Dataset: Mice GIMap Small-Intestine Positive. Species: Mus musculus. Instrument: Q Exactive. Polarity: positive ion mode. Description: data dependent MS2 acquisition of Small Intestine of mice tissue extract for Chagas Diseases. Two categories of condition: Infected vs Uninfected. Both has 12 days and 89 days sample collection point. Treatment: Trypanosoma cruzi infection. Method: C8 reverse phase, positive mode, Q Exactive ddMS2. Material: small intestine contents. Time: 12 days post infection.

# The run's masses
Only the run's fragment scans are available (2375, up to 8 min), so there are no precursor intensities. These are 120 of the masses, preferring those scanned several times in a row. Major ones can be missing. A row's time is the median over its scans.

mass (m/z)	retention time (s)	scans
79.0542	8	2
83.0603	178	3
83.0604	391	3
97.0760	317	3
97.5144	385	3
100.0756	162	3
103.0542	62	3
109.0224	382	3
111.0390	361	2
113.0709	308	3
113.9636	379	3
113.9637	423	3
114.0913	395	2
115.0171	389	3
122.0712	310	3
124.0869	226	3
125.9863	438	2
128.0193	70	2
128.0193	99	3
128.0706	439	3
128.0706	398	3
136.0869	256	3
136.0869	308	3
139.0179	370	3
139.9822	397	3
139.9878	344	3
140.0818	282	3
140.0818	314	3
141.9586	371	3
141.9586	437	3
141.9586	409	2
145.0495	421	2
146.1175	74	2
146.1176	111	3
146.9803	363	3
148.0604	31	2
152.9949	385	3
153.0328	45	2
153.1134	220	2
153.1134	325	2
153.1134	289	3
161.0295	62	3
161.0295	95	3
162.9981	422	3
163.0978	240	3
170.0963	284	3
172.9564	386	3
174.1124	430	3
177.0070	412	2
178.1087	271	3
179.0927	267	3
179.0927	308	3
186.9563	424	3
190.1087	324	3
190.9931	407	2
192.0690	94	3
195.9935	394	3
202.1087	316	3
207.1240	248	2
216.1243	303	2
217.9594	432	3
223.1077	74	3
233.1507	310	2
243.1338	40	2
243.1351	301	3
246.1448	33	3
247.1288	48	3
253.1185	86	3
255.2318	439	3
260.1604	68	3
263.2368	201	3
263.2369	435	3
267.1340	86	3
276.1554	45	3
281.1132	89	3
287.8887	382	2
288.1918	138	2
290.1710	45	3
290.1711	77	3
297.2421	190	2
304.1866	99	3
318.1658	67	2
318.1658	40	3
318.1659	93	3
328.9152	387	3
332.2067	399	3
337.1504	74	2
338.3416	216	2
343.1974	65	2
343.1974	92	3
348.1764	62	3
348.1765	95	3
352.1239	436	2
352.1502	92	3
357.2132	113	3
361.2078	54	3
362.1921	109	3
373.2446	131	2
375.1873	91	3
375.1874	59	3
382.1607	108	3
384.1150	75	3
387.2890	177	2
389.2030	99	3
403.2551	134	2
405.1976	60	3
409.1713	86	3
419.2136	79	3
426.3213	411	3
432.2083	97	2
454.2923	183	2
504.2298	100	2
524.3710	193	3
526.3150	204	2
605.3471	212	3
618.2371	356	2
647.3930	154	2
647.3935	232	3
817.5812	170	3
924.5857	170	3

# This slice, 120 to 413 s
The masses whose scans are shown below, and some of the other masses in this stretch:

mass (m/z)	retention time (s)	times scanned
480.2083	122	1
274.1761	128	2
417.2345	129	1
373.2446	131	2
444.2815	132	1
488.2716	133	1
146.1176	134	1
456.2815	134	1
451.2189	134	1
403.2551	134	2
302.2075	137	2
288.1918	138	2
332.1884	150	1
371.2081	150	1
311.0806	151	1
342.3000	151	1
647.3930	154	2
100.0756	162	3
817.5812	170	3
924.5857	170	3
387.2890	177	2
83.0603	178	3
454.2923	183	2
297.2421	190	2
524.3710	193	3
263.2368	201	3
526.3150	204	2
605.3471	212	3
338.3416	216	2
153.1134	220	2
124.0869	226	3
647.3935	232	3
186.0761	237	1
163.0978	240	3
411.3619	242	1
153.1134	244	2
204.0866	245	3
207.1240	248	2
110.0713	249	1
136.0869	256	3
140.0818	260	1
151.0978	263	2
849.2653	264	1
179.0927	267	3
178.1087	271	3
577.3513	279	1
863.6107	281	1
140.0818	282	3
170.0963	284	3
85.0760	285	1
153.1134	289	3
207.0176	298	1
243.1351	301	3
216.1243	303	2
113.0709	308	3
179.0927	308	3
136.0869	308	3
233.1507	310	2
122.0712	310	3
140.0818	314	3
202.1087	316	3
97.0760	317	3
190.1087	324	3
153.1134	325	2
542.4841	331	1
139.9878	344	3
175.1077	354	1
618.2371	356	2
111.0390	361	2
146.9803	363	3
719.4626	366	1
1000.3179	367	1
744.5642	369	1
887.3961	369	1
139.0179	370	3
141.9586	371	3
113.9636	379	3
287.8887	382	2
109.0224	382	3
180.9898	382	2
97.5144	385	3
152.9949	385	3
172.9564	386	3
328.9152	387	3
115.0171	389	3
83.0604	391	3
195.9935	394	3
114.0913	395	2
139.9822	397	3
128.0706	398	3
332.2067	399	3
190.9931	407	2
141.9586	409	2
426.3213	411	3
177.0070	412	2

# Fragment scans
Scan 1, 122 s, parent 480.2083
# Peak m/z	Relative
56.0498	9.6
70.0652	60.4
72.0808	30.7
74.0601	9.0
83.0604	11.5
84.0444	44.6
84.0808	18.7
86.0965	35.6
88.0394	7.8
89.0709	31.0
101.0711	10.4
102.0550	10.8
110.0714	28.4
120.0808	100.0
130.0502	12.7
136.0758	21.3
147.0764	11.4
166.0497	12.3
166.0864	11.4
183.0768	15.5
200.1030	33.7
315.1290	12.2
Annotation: Tentative composition C21H30N5O8+.
Peak assignments: 315.1290: C12H19N4O6+ | 200.1030: C8H14N3O3+ | 183.0768: C8H11N2O3+ | 166.0864: C9H12NO2+ | 166.0497: C8H8NO3+ | 147.0764: C5H11N2O3+ | 136.0758: C8H10NO+ | 130.0502: C5H8NO3+ | 120.0808: C8H10N+ | 110.0714: C5H8N3+ | 102.0550: C4H8NO2+ | 101.0711: C4H9N2O+ | 89.0709: C3H9N2O+ | 88.0394: C3H6NO2+ | 86.0965: C5H12N+ | 84.0808: C5H10N+ | 84.0444: C4H6NO+ | 83.0604: C4H7N2+ | 74.0601: C3H8NO+ | 72.0808: C4H10N+ | 70.0652: C4H8N+ | 56.0498: C3H6N+

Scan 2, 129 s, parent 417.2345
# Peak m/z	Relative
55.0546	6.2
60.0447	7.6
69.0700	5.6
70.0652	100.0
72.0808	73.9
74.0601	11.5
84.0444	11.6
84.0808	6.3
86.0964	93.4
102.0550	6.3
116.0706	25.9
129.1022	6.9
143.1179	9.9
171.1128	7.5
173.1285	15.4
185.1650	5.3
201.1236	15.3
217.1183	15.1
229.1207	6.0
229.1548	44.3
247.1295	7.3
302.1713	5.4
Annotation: Likely formula C18H32N4O7 ([M+H]+, ion C18H33N4O7+).
Peak assignments: 302.1713: C13H24N3O5+ | 247.1295: C10H19N2O5+ | 229.1548: C11H21N2O3+ | 217.1183: C9H17N2O4+ | 201.1236: C9H17N2O3+ | 185.1650: C10H21N2O+ | 173.1285: C8H17N2O2+ | 171.1128: C8H15N2O2+ | 143.1179: C7H15N2O+ | 129.1022: C6H13N2O+ | 116.0706: C5H10NO2+ | 102.0550: C4H8NO2+ | 86.0964: C5H12N+ | 84.0808: C5H10N+ | 84.0444: C4H6NO+ | 74.0601: C3H8NO+ | 72.0808: C4H10N+ | 70.0652: C4H8N+ | 69.0700: C5H9+ | 60.0447: C2H6NO+ | 55.0546: C4H7+

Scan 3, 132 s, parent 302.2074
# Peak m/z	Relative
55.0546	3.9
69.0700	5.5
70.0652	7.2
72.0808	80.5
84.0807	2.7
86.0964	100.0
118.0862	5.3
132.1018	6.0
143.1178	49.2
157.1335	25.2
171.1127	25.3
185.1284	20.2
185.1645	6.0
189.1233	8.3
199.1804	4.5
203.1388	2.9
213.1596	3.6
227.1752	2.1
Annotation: Likely formula C14H27N3O4 ([M+H]+, ion C14H28N3O4+).
Peak assignments: 199.1804: C11H23N2O+ | 189.1233: C8H17N2O3+ | 185.1645: C10H21N2O+ | 185.1284: C9H17N2O2+ | 171.1127: C8H15N2O2+ | 157.1335: C8H17N2O+ | 143.1178: C7H15N2O+ | 132.1018: C6H14NO2+ | 118.0862: C5H12NO2+ | 86.0964: C5H12N+ | 72.0808: C4H10N+ | 70.0652: C4H8N+ | 69.0700: C5H9+
Chance of each structure for C14H27N3O4 [M+H]+: Ala-Val-Ile, CCC(C)C(NC(=O)C(NC(=O)C(C)N)C(C)C)C(=O)O: 0.17 | Ala-Val-Leu, CC(C)CC(NC(=O)C(NC(=O)C(C)N)C(C)C)C(=O)O: 0.12 | something else: 0.71

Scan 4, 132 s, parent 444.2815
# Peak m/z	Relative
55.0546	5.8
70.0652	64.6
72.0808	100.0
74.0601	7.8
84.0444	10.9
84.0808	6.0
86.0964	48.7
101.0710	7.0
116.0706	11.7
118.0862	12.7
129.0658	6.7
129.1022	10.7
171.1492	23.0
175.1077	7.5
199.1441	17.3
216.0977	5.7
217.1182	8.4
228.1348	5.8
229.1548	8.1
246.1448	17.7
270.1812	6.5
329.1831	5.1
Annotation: Likely formula C20H37N5O6 ([M+H]+, ion C20H38N5O6+).
Peak assignments: 270.1812: C13H24N3O3+ | 246.1448: C10H20N3O4+ | 229.1548: C11H21N2O3+ | 228.1348: C10H18N3O3+ | 217.1182: C9H17N2O4+ | 216.0977: C8H14N3O4+ | 199.1441: C10H19N2O2+ | 175.1077: C7H15N2O3+ | 171.1492: C9H19N2O+ | 129.1022: C6H13N2O+ | 129.0658: C5H9N2O2+ | 118.0862: C5H12NO2+ | 116.0706: C5H10NO2+ | 101.0710: C4H9N2O+ | 86.0964: C5H12N+ | 84.0808: C5H10N+ | 84.0444: C4H6NO+ | 74.0601: C3H8NO+ | 72.0808: C4H10N+ | 70.0652: C4H8N+ | 55.0546: C4H7+
Chance of each structure for C20H37N5O6 [M+H]+: CC(NC(=O)C(NC(=O)C(N)C(C)C)C(C)C)C(=O)NCC(=O)NC(C(=O)O)C(C)C (in silico): 0.17 | something else: 0.83

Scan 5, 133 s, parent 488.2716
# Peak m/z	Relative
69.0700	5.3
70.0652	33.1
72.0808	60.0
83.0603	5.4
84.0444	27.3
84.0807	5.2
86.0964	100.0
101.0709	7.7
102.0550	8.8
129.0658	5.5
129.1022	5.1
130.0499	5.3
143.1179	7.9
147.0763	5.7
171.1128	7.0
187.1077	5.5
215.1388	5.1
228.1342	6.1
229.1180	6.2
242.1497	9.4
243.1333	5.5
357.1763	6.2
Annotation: Likely formula C21H37N5O8 ([M+H]+, ion C21H38N5O8+).
Peak assignments: 357.1763: C15H25N4O6+ | 243.1333: C11H19N2O4+ | 242.1497: C11H20N3O3+ | 229.1180: C10H17N2O4+ | 228.1342: C10H18N3O3+ | 215.1388: C10H19N2O3+ | 187.1077: C8H15N2O3+ | 171.1128: C8H15N2O2+ | 147.0763: C5H11N2O3+ | 143.1179: C7H15N2O+ | 130.0499: C5H8NO3+ | 129.1022: C6H13N2O+ | 129.0658: C5H9N2O2+ | 102.0550: C4H8NO2+ | 101.0709: C4H9N2O+ | 86.0964: C5H12N+ | 84.0807: C5H10N+ | 84.0444: C4H6NO+ | 83.0603: C4H7N2+ | 72.0808: C4H10N+ | 70.0652: C4H8N+ | 69.0700: C5H9+

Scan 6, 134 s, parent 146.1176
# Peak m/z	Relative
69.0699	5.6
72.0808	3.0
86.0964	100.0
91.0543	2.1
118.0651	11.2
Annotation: The ion is C7H16NO2+. Class: Carboxylic acids and derivatives.
Peak assignments: 86.0964: C5H12N+ (C2H4O2 lost) | 69.0699: C5H9+ (C2H7NO2 lost)

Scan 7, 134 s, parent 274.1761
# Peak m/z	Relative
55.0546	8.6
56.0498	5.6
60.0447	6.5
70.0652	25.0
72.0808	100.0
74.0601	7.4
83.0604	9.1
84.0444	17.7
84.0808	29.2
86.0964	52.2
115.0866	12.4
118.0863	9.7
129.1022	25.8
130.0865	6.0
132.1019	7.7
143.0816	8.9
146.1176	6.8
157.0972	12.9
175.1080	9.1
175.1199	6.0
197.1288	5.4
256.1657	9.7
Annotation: Likely formula C12H23N3O4 ([M+H]+, ion C12H24N3O4+).
Peak assignments: 256.1657: C12H22N3O3+ (H2O lost) | 197.1288: C10H17N2O2+ (C2H7NO2 lost) | 175.1080: C7H15N2O3+ (C5H9NO lost) | 157.0972: C7H13N2O2+ | 146.1176: C7H16NO2+ | 143.0816: C6H11N2O2+ | 132.1019: C6H14NO2+ | 130.0865: C6H12NO2+ | 129.1022: C6H13N2O+ | 118.0863: C5H12NO2+ | 115.0866: C5H11N2O+ | 86.0964: C5H12N+ | 84.0808: C5H10N+ | 84.0444: C4H6NO+ | 83.0604: C4H7N2+ | 74.0601: C3H8NO+ | 72.0808: C4H10N+ | 70.0652: C4H8N+ | 60.0447: C2H6NO+ | 56.0498: C3H6N+ | 55.0546: C4H7+

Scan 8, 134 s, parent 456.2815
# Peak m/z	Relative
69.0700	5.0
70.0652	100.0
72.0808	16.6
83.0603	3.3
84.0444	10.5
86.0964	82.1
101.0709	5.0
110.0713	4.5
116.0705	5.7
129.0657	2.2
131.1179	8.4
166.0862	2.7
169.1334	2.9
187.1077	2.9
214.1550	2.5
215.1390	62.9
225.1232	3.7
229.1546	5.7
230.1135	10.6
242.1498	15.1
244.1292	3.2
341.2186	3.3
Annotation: Likely formula C21H37N5O6 ([M+H]+, ion C21H38N5O6+).
Peak assignments: 242.1498: C11H20N3O3+ | 230.1135: C9H16N3O4+ | 229.1546: C11H21N2O3+ | 215.1390: C10H19N2O3+ | 131.1179: C6H15N2O+ | 116.0705: C5H10NO2+ | 110.0713: C5H8N3+ | 101.0709: C4H9N2O+ | 86.0964: C5H12N+ | 84.0444: C4H6NO+ | 72.0808: C4H10N+ | 70.0652: C4H8N+ | 69.0700: C5H9+
Chance of each structure for C21H37N5O6 [M+H]+: CCC(C)C(N)C(=O)NC(CCC(N)=O)C(=O)N1CCCC1C(=O)NC(C(=O)O)C(C)C (in silico): 0.18 | something else: 0.82

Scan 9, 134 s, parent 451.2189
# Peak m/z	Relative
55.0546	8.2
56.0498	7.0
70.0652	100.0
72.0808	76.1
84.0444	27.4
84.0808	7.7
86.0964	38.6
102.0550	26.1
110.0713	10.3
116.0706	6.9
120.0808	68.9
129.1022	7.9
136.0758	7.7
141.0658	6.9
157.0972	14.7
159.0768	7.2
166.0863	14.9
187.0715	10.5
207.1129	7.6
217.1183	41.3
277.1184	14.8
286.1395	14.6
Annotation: Likely formula C21H30N4O7 ([M+H]+, ion C21H31N4O7+).
Peak assignments: 286.1395: C12H20N3O5+ | 277.1184: C14H17N2O4+ | 217.1183: C9H17N2O4+ | 207.1129: C11H15N2O2+ | 187.0715: C7H11N2O4+ | 166.0863: C9H12NO2+ | 159.0768: C6H11N2O3+ | 157.0972: C7H13N2O2+ | 141.0658: C6H9N2O2+ | 136.0758: C8H10NO+ | 129.1022: C6H13N2O+ | 120.0808: C8H10N+ | 116.0706: C5H10NO2+ | 110.0713: C5H8N3+ | 102.0550: C4H8NO2+ | 86.0964: C5H12N+ | 84.0808: C5H10N+ | 84.0444: C4H6NO+ | 72.0808: C4H10N+ | 70.0652: C4H8N+ | 56.0498: C3H6N+ | 55.0546: C4H7+

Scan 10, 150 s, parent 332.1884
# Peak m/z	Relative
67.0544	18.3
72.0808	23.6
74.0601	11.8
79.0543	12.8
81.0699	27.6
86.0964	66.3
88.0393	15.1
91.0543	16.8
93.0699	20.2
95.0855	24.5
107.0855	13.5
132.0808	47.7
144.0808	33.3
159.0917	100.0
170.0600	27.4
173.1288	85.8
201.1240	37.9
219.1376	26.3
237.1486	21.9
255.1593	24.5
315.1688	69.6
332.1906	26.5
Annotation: Tentative composition C16H30NO4S+. This scan alone may not settle the call.
Peak assignments: 332.1906: C16H30NO4S+ (precursor) | 255.1593: C14H23O4+ (C2H7NS lost) | 237.1486: C14H21O3+ | 219.1376: C14H19O2+ | 107.0855: C8H11+ | 95.0855: C7H11+ | 93.0699: C7H9+ | 91.0543: C7H7+ | 81.0699: C6H9+ | 79.0543: C6H7+ | 67.0544: C5H7+

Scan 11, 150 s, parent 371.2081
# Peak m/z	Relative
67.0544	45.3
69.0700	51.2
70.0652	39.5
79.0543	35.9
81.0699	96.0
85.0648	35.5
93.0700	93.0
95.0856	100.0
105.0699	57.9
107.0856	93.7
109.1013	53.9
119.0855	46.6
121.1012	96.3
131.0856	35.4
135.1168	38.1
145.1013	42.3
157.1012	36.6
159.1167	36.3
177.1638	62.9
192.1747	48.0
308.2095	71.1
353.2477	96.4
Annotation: By mass alone: 159.1167 C12H15+, 157.1012 C12H13+, 145.1013 C11H13+, 135.1168 C10H15+, 131.0856 C10H11+, 121.1012 C9H13+, 119.0855 C9H11+, 109.1013 C8H13+, 107.0856 C8H11+, 105.0699 C8H9+, 95.0856 C7H11+, 93.0700 C7H9+, 85.0648 C5H9O+, 81.0699 C6H9+, 79.0543 C6H7+, 70.0652 C4H8N+, 69.0700 C5H9+, 67.0544 C5H7+. Commonly read as 70.0652 (proline immonium), though other structures fit.

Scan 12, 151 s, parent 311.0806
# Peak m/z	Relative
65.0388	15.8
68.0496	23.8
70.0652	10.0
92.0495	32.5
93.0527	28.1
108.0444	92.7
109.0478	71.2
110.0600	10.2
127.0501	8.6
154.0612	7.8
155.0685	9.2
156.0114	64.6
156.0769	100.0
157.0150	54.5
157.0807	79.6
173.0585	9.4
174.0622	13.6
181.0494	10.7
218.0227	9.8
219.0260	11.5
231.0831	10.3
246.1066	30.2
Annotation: Tentatively Sulfadimethoxine, COc1cc(NS(=O)(=O)c2ccc(N)cc2)nc(OC)n1 (C12H14N4O4S, [M+H]+).
Peak assignments: 218.0227: C6H8N3O4S+ (C6H7N lost) | 181.0494: C9H9O4+ | 156.0769: C6H10N3O2+ | 156.0114: C6H6NO2S+ | 154.0612: C6H8N3O2+ | 127.0501: C5H7N2O2+ | 110.0600: C6H8NO+ | 108.0444: C6H6NO+ | 92.0495: C6H6N+ | 70.0652: C4H8N+ | 68.0496: C4H6N+ | 65.0388: C5H5+
Chance of each structure for C12H14N4O4S [M+H]+: Sulfadimethoxine, COc1cc(NS(=O)(=O)c2ccc(N)cc2)nc(OC)n1: 0.69 | sulphamoprine, COc1cc(OC)nc(NS(=O)(=O)c2ccc(N)cc2)n1: 0.17 | Sulfadoxine, COc1ncnc(NS(=O)(=O)c2ccc(N)cc2)c1OC: 0.06 | something else: 0.08

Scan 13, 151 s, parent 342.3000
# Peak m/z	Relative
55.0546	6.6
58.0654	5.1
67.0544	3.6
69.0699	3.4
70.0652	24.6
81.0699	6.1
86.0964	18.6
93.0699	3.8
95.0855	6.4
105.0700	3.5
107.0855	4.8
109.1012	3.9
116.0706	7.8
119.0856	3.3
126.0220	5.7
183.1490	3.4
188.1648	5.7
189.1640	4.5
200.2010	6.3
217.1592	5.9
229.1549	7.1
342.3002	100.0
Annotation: Tentative composition C20H40NO3+.
Peak assignments: 342.3002: C20H40NO3+ (precursor) | 200.2010: C12H26NO+ | 188.1648: C10H22NO2+ | 119.0856: C9H11+ | 116.0706: C5H10NO2+ | 109.1012: C8H13+ | 107.0855: C8H11+ | 105.0700: C8H9+ | 95.0855: C7H11+ | 93.0699: C7H9+ | 86.0964: C5H12N+ | 81.0699: C6H9+ | 70.0652: C4H8N+ | 69.0699: C5H9+ | 67.0544: C5H7+ | 58.0654: C3H8N+ | 55.0546: C4H7+

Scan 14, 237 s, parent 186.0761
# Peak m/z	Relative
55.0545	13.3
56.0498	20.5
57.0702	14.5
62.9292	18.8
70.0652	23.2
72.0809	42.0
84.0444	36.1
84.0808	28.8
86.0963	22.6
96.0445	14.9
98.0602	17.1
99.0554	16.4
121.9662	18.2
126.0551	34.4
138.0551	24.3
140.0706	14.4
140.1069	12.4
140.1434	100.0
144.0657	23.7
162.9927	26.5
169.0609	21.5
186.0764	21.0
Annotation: The ion is C8H12NO4+.
Peak assignments: 186.0764: C8H12NO4+ (precursor) | 144.0657: C6H10NO3+ (C2H2O lost) | 140.0706: C7H10NO2+ (CH2O2 lost) | 138.0551: C7H8NO2+ (CH4O2 lost) | 126.0551: C6H8NO2+ (C2H4O2 lost) | 98.0602: C5H8NO+ (C3H4O3 lost) | 96.0445: C5H6NO+ (C3H6O3 lost) | 86.0963: C5H12N+ (C3O4 lost) | 84.0808: C5H10N+ | 84.0444: C4H6NO+ | 72.0809: C4H10N+ | 70.0652: C4H8N+ | 57.0702: C4H9+ | 56.0498: C3H6N+ | 55.0545: C4H7+
Chance of each structure: CC(=O)NC1C2OCC(O2)C(O)C1O as [M+H-H2O]+: 0.08 | N-Acetyl-D-Mannosamine, CC(=O)NC(C=O)C(O)C(O)C(O)CO as [M+H-2H2O]+: 0.03 | something else: 0.89

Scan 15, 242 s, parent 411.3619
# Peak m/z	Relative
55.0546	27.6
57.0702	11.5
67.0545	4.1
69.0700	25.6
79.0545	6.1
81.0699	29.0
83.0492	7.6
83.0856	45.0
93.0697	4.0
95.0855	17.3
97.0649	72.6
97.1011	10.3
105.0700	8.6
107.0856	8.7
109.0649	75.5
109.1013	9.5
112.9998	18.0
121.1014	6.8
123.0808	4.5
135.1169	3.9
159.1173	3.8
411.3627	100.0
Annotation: Tentatively Stigmasta-4,22-dien-3-one, CCC(C=CC(C)C1CCC2C3CCC4=CC(=O)CCC4(C)C3CCC12C)C(C)C (C29H46O, [M+H]+).
Peak assignments: 411.3627: C29H47O+ (precursor) | 159.1173: C12H15+ | 135.1169: C10H15+ | 123.0808: C8H11O+ | 121.1014: C9H13+ | 109.1013: C8H13+ | 109.0649: C7H9O+ | 107.0856: C8H11+ | 105.0700: C8H9+ | 97.1011: C7H13+ | 97.0649: C6H9O+ | 95.0855: C7H11+ | 93.0697: C7H9+ | 83.0856: C6H11+ | 83.0492: C5H7O+ | 81.0699: C6H9+ | 79.0545: C6H7+ | 69.0700: C5H9+ | 67.0545: C5H7+ | 57.0702: C4H9+ | 55.0546: C4H7+
Chance of each structure for C29H46O [M+H]+: Stigmasta-4,22-dien-3-one, CCC(C=CC(C)C1CCC2C3CCC4=CC(=O)CCC4(C)C3CCC12C)C(C)C: 0.56 | something else: 0.44

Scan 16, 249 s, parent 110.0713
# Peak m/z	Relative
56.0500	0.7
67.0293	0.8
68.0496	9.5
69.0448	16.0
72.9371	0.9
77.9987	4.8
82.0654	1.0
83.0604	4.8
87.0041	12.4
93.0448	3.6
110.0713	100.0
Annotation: The ion is C5H8N3+.
Peak assignments: 110.0713: C5H8N3+ (precursor) | 93.0448: C5H5N2+ (NH3 lost) | 83.0604: C4H7N2+ (HCN lost) | 69.0448: C3H5N2+ (C2H3N lost) | 68.0496: C4H6N+ (CH2N2 lost) | 67.0293: C3H3N2+ (C2H5N lost) | 56.0500: C3H6N+ (C2H2N2 lost)

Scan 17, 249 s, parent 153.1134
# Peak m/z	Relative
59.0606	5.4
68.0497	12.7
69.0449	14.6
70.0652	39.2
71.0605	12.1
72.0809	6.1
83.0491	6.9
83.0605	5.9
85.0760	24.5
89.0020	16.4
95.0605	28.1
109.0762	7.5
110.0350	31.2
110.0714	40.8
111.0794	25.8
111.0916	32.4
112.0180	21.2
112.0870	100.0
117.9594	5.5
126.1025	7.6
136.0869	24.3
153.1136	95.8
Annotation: The ion is C7H13N4+.
Peak assignments: 153.1136: C7H13N4+ (precursor) | 136.0869: C7H10N3+ (NH3 lost) | 126.1025: C6H12N3+ (HCN lost) | 112.0870: C5H10N3+ (C2H3N lost) | 111.0916: C6H11N2+ (CH2N2 lost) | 110.0714: C5H8N3+ (C2H5N lost) | 109.0762: C6H9N2+ (CH4N2 lost) | 95.0605: C5H7N2+ (C2H6N2 lost) | 85.0760: C4H9N2+ (C3H4N2 lost) | 83.0605: C4H7N2+ (C3H6N2 lost) | 72.0809: C4H10N+ (C3H3N3 lost) | 71.0605: C3H7N2+ (C4H6N2 lost) | 70.0652: C4H8N+ (C3H5N3 lost) | 69.0449: C3H5N2+ (C4H8N2 lost) | 68.0497: C4H6N+ (C3H7N3 lost) | 59.0606: C2H7N2+ (C5H6N2 lost)

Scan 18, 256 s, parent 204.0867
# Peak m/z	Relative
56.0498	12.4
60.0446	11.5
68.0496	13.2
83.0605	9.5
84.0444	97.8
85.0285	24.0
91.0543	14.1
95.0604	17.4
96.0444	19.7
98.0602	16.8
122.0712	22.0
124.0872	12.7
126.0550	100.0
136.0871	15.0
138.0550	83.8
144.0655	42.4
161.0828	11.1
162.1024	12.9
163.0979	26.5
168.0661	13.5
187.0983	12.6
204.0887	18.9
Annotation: The ion is C8H14NO5+.
Peak assignments: 204.0887: C8H14NO5+ (precursor) | 168.0661: C8H10NO3+ (2 H2O lost) | 144.0655: C6H10NO3+ (C2H4O2 lost) | 138.0550: C7H8NO2+ | 126.0550: C6H8NO2+ (C2H6O3 lost) | 98.0602: C5H8NO+ | 96.0444: C5H6NO+ | 91.0543: C7H7+ | 85.0285: C4H5O2+ | 84.0444: C4H6NO+ | 68.0496: C4H6N+ | 60.0446: C2H6NO+ | 56.0498: C3H6N+
Chance of each structure: N-acetylglucosamine, CC(=O)NC1C(O)OC(CO)C(O)C1O as [M+H-H2O]+: 0.11 | N-Acetyl-D-Mannosamine, CC(=O)NC(C=O)C(O)C(O)C(O)CO as [M+H-H2O]+: 0.08 | CC(=O)NC1C2OCC(O)C(O2)C1O as [M+H]+: 0.06 | CC1=NC2C(O1)OC(CO)C(O)C2O as [M+H]+: 0.05 | something else: 0.70

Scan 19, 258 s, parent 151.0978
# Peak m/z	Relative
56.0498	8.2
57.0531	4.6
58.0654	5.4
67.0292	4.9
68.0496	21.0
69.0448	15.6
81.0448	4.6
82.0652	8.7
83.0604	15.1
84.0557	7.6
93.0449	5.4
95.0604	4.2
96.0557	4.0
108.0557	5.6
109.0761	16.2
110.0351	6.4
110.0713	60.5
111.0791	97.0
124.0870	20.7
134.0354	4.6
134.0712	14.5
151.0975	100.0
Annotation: The ion is C7H11N4+.
Peak assignments: 151.0975: C7H11N4+ (precursor) | 134.0712: C7H8N3+ (NH3 lost) | 124.0870: C6H10N3+ (HCN lost) | 110.0713: C5H8N3+ (C2H3N lost) | 109.0761: C6H9N2+ (CH2N2 lost) | 108.0557: C5H6N3+ (C2H5N lost) | 96.0557: C4H6N3+ (C3H5N lost) | 95.0604: C5H7N2+ (C2H4N2 lost) | 93.0449: C5H5N2+ (C2H6N2 lost) | 84.0557: C3H6N3+ (C4H5N lost) | 83.0604: C4H7N2+ (C3H4N2 lost) | 82.0652: C5H8N+ (C2H3N3 lost) | 81.0448: C4H5N2+ (C3H6N2 lost) | 69.0448: C3H5N2+ (C4H6N2 lost) | 68.0496: C4H6N+ (C3H5N3 lost) | 67.0292: C3H3N2+ (C4H8N2 lost) | 58.0654: C3H8N+ (C4H3N3 lost) | 56.0498: C3H6N+ (C4H5N3 lost)

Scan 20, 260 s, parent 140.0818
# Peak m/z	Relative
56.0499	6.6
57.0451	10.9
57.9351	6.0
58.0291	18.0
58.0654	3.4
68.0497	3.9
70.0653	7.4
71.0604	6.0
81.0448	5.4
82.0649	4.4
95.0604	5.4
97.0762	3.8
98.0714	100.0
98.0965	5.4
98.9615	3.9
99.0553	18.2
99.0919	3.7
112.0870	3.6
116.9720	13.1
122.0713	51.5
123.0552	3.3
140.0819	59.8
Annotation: Likely formula C6H9N3O ([M+H]+, ion C6H10N3O+).
Peak assignments: 140.0819: C6H10N3O+ (precursor) | 122.0713: C6H8N3+ (H2O lost) | 99.0553: C4H7N2O+ (C2H3N lost) | 98.0714: C4H8N3+ (C2H2O lost) | 95.0604: C5H7N2+ (CH3NO lost) | 82.0649: C5H8N+ (CH2N2O lost) | 81.0448: C4H5N2+ (C2H5NO lost) | 71.0604: C3H7N2+ (C3H3NO lost) | 70.0653: C4H8N+ (C2H2N2O lost) | 58.0291: C2H4NO+ (C4H6N2 lost) | 57.0451: C2H5N2+ (C4H5NO lost) | 56.0499: C3H6N+ (C3H4N2O lost)

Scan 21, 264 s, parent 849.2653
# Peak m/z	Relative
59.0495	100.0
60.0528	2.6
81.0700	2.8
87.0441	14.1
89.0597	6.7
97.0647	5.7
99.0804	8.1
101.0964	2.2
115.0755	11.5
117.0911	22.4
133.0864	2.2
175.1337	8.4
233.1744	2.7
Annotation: By mass alone: 117.0911 C6H13O2+, 115.0755 C6H11O2+, 99.0804 C6H11O+, 97.0647 C6H9O+, 89.0597 C4H9O2+, 87.0441 C4H7O2+, 59.0495 C3H7O+.

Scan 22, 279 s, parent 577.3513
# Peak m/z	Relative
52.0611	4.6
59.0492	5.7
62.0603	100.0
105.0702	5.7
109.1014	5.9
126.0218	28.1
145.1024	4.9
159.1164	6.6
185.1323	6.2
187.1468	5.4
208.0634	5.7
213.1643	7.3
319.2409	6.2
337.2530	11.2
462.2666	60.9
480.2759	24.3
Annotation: Tentative composition C28H53N2O8S+.
Peak assignments: 462.2666: C26H40NO4S+ | 337.2530: C16H37N2O3S+ | 319.2409: C16H35N2O2S+ | 213.1643: C16H21+ | 208.0634: C7H14NO4S+ | 185.1323: C14H17+ | 159.1164: C12H15+ | 126.0218: C2H8NO3S+ | 109.1014: C8H13+ | 105.0702: C8H9+ | 62.0603: C2H8NO+ | 59.0492: C3H7O+
Chance of each structure for C28H49NO8S [M+NH4]+: CC(CCC(=O)NCCS(=O)(=O)O)C1CCC2C3C(O)CC4CC(OCCO)CCC4(C)C3CC(O)C12C (in silico): 0.12 | something else: 0.88

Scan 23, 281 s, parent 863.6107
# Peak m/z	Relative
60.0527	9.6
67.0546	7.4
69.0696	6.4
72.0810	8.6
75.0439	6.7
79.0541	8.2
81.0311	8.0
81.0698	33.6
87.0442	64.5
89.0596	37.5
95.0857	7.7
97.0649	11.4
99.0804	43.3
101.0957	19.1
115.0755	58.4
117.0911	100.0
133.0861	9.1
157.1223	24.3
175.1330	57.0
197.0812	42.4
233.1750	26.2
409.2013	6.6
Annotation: By mass alone: 157.1223 C9H17O2+, 133.0861 C6H13O3+, 117.0911 C6H13O2+, 115.0755 C6H11O2+, 101.0957 C6H13O+, 99.0804 C6H11O+, 97.0649 C6H9O+, 95.0857 C7H11+, 89.0596 C4H9O2+, 87.0442 C4H7O2+, 81.0698 C6H9+, 79.0541 C6H7+, 75.0439 C3H7O2+, 72.0810 C4H10N+, 69.0696 C5H9+, 67.0546 C5H7+. Commonly read as 89.0596 (polyethylene glycol unit), though other structures fit.

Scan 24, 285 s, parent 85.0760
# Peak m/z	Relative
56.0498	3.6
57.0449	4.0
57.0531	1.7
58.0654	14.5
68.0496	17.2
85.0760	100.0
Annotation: The ion is C4H9N2+. This scan alone may not settle the call.
Peak assignments: 85.0760: C4H9N2+ (precursor) | 68.0496: C4H6N+ (NH3 lost) | 58.0654: C3H8N+ (HCN lost) | 57.0449: C2H5N2+ (C2H4 lost) | 56.0498: C3H6N+ (CH3N lost)
Chance of each structure for C4H8N2 [M+H]+: 4-aminobutanenitrile, N#CCCCN: 0.10 | 2-methylpropane-1,3-diimine, CC(C=N)C=N: 0.03 | something else: 0.87

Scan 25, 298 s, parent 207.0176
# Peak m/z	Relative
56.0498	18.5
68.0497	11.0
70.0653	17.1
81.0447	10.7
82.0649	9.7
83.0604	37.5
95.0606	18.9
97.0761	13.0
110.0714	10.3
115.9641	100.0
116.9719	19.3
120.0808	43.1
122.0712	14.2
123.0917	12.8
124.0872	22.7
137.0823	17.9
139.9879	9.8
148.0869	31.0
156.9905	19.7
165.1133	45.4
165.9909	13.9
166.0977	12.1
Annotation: By mass alone: 95.0606 C5H7N2+, 83.0604 C4H7N2+, 81.0447 C4H5N2+, 70.0653 C4H8N+, 68.0497 C4H6N+, 56.0498 C3H6N+. Commonly read as 70.0653 (proline immonium), though other structures fit.

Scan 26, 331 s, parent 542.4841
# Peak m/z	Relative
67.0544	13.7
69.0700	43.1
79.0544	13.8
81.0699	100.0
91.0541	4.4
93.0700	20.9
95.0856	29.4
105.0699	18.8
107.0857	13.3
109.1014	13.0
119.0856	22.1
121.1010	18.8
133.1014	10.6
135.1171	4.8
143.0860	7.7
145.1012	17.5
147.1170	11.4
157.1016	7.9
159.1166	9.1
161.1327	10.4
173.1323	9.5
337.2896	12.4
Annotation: By mass alone: 173.1323 C13H17+, 161.1327 C12H17+, 159.1166 C12H15+, 157.1016 C12H13+, 147.1170 C11H15+, 145.1012 C11H13+, 143.0860 C11H11+, 133.1014 C10H13+, 121.1010 C9H13+, 119.0856 C9H11+, 109.1014 C8H13+, 107.0857 C8H11+, 105.0699 C8H9+, 95.0856 C7H11+, 93.0700 C7H9+, 81.0699 C6H9+, 79.0544 C6H7+, 69.0700 C5H9+, 67.0544 C5H7+.

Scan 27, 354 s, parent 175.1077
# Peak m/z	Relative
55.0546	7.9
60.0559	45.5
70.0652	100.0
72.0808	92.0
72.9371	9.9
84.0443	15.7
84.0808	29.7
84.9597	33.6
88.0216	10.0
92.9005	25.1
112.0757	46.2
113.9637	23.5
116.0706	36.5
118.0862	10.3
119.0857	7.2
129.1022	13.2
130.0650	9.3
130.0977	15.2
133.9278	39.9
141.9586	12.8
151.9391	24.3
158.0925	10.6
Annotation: Likely formula C7H14N2O3 ([M+H]+, ion C7H15N2O3+). This scan alone may not settle the call.
Peak assignments: 129.1022: C6H13N2O+ (CH2O2 lost) | 118.0862: C5H12NO2+ (C2H3NO lost) | 116.0706: C5H10NO2+ (C2H5NO lost) | 112.0757: C6H10NO+ (CH5NO2 lost) | 84.0808: C5H10N+ (C2H5NO3 lost) | 84.0443: C4H6NO+ (C3H9NO2 lost) | 72.0808: C4H10N+ | 70.0652: C4H8N+ | 55.0546: C4H7+

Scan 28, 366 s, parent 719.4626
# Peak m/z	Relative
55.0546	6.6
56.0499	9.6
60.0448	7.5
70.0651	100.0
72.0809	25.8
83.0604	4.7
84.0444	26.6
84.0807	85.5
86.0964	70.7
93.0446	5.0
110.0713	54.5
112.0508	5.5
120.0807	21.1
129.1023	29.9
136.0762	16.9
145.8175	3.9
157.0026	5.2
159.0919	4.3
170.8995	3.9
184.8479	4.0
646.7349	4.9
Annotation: By mass alone: 136.0762 C8H10NO+, 129.1023 C6H13N2O+, 120.0807 C8H10N+, 112.0508 C4H6N3O+, 110.0713 C5H8N3+, 86.0964 C5H12N+, 84.0807 C5H10N+, 84.0444 C4H6NO+, 72.0809 C4H10N+, 70.0651 C4H8N+, 60.0448 C2H6NO+, 56.0499 C3H6N+, 55.0546 C4H7+. Commonly read as 136.0762 (tyrosine immonium), 120.0807 (phenylalanine immonium), 110.0713 (histidine immonium), though other structures fit.

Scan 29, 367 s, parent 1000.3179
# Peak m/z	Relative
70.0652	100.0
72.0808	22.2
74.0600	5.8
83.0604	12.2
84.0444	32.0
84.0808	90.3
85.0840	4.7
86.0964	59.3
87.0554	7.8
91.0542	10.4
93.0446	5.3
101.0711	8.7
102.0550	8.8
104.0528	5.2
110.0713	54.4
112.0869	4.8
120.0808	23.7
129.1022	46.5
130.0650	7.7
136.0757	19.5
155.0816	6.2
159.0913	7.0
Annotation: By mass alone: 159.0913 C10H11N2+, 155.0816 C7H11N2O2+, 136.0757 C8H10NO+, 130.0650 C9H8N+, 129.1022 C6H13N2O+, 120.0808 C8H10N+, 110.0713 C5H8N3+, 102.0550 C4H8NO2+, 101.0711 C4H9N2O+, 93.0446 C5H5N2+, 91.0542 C7H7+, 87.0554 C3H7N2O+, 86.0964 C5H12N+, 84.0808 C5H10N+, 84.0444 C4H6NO+, 83.0604 C4H7N2+, 74.0600 C3H8NO+, 72.0808 C4H10N+, 70.0652 C4H8N+. Commonly read as 136.0757 (tyrosine immonium), 120.0808 (phenylalanine immonium), 110.0713 (histidine immonium), though other structures fit.

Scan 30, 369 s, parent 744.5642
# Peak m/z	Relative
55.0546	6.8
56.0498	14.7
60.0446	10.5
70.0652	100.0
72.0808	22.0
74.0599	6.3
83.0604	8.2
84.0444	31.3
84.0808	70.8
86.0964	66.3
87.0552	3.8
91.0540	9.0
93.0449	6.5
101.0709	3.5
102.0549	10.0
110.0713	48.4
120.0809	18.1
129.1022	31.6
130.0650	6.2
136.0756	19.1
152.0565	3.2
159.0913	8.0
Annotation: By mass alone: 159.0913 C10H11N2+, 136.0756 C8H10NO+, 130.0650 C9H8N+, 129.1022 C6H13N2O+, 120.0809 C8H10N+, 110.0713 C5H8N3+, 102.0549 C4H8NO2+, 93.0449 C5H5N2+, 91.0540 C7H7+, 86.0964 C5H12N+, 84.0808 C5H10N+, 84.0444 C4H6NO+, 83.0604 C4H7N2+, 74.0599 C3H8NO+, 72.0808 C4H10N+, 70.0652 C4H8N+, 60.0446 C2H6NO+, 56.0498 C3H6N+, 55.0546 C4H7+. Commonly read as 136.0756 (tyrosine immonium), 120.0809 (phenylalanine immonium), 110.0713 (histidine immonium), though other structures fit.

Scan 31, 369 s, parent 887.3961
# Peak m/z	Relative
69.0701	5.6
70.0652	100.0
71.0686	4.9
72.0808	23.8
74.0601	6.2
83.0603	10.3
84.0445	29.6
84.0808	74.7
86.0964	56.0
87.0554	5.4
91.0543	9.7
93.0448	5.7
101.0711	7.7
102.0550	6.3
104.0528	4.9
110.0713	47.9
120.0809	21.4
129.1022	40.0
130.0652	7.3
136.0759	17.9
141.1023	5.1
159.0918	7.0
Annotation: By mass alone: 159.0918 C10H11N2+, 141.1023 C7H13N2O+, 136.0759 C8H10NO+, 130.0652 C9H8N+, 129.1022 C6H13N2O+, 120.0809 C8H10N+, 110.0713 C5H8N3+, 102.0550 C4H8NO2+, 101.0711 C4H9N2O+, 93.0448 C5H5N2+, 91.0543 C7H7+, 87.0554 C3H7N2O+, 86.0964 C5H12N+, 84.0808 C5H10N+, 84.0445 C4H6NO+, 83.0603 C4H7N2+, 74.0601 C3H8NO+, 72.0808 C4H10N+, 70.0652 C4H8N+, 69.0701 C5H9+. Commonly read as 136.0759 (tyrosine immonium), 120.0809 (phenylalanine immonium), 110.0713 (histidine immonium), though other structures fit.

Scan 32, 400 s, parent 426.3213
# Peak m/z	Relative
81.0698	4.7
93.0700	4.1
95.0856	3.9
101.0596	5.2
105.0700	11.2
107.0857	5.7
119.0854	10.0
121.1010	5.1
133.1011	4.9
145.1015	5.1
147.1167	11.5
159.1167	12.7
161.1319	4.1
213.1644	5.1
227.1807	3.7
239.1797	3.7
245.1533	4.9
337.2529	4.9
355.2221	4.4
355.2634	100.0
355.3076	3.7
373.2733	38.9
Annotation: Tentatively Muricholic acid, CC(CCC(=O)O)C1CCC2C3C(O)C(O)C4CC(O)CCC4(C)C3CCC12C (C24H40O5, [M+NH4]+). Class: Steroids and steroid derivatives.
Peak assignments: 373.2733: C24H37O3+ (2 H2O + NH3 lost) | 355.2634: C24H35O2+ | 337.2529: C24H33O+ | 213.1644: C16H21+ | 161.1319: C12H17+ | 159.1167: C12H15+ | 147.1167: C11H15+ | 145.1015: C11H13+ | 133.1011: C10H13+ | 121.1010: C9H13+ | 119.0854: C9H11+ | 107.0857: C8H11+ | 105.0700: C8H9+ | 101.0596: C5H9O2+ | 93.0700: C7H9+ | 81.0698: C6H9+
Chance of each structure for C24H40O5 [M+NH4]+: Muricholic acid, CC(CCC(=O)O)C1CCC2C3C(O)C(O)C4CC(O)CCC4(C)C3CCC12C: 0.70 | CC(CCC(=O)O)C1CCC2C3C(O)CC4CC(O)CCC4(C)C3C(O)CC12C: 0.05 | something else: 0.25

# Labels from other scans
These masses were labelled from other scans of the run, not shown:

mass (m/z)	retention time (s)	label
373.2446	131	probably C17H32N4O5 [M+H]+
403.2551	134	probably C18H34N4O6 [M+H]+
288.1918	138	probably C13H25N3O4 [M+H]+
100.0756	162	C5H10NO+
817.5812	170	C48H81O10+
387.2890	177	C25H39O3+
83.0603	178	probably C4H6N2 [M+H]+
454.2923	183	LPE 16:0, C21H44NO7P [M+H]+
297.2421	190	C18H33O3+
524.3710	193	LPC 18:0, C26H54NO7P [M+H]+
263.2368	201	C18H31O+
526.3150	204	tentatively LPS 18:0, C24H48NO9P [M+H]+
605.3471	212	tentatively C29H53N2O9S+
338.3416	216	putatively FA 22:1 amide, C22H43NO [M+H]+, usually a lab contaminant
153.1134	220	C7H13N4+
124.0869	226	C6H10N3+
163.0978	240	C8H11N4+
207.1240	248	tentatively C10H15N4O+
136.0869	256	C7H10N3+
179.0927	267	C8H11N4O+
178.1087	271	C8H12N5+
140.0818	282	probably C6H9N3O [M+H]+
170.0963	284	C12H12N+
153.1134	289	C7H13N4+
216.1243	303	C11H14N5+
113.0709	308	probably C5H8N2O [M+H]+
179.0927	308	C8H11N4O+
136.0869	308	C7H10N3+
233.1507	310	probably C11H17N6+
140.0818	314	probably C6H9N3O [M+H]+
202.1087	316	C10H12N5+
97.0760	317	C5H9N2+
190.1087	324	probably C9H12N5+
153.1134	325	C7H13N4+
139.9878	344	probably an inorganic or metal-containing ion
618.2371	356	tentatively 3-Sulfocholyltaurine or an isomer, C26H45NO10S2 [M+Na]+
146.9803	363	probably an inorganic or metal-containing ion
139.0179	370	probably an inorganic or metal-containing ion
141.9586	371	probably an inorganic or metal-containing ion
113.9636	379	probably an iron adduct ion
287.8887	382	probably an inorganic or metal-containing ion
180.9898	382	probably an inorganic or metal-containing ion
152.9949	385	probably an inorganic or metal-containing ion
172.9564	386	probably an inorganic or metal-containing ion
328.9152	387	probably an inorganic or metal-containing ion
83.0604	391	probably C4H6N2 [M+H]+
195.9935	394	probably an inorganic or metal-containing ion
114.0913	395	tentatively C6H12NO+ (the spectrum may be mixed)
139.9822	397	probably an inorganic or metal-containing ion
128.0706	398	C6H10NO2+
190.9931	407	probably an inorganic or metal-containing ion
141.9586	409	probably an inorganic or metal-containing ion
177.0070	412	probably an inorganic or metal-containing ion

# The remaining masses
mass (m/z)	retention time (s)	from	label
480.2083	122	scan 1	tentatively C21H30N5O8+
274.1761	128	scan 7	probably C12H23N3O4 [M+H]+
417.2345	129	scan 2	probably C18H32N4O7 [M+H]+
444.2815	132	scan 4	probably C20H37N5O6 [M+H]+
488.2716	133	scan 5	probably C21H37N5O8 [M+H]+
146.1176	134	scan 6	C7H16NO2+
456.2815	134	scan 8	probably C21H37N5O6 [M+H]+
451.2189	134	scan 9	probably C21H30N4O7 [M+H]+
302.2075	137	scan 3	probably C14H27N3O4 [M+H]+
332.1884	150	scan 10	tentatively C16H30NO4S+
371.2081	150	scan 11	unknown
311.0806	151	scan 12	tentatively Sulfadimethoxine, C12H14N4O4S [M+H]+, often an added standard
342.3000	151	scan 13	tentatively C20H40NO3+
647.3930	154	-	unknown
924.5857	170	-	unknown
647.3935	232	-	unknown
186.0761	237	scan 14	C8H12NO4+
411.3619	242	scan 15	tentatively Stigmasta-4,22-dien-3-one, C29H46O [M+H]+
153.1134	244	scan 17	C7H13N4+
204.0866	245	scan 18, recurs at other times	C8H14NO5+ (perhaps background, or a peak's tail)
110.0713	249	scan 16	C5H8N3+
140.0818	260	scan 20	probably C6H9N3O [M+H]+
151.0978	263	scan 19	C7H11N4+
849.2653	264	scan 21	unknown
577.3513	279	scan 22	tentatively C28H53N2O8S+
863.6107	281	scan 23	unknown
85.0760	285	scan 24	probably C4H9N2+
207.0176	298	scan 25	unknown
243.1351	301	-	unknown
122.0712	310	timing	probably [M+H-H2O]+ of the molecule that gives 140.0818 (C6H9N3O)
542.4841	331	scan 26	unknown
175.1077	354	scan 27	probably C7H14N2O3 [M+H]+
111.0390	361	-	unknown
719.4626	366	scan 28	unknown
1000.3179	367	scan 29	unknown
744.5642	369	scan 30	unknown
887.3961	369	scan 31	unknown
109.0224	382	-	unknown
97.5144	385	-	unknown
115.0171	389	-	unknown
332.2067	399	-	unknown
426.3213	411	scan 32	tentatively Muricholic acid, C24H40O5 [M+NH4]+

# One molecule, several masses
- At 314 s, 2 masses probably come from one molecule, C6H9N3O: 140.0818 [M+H]+ and 122.0712 [M+H-H2O]+.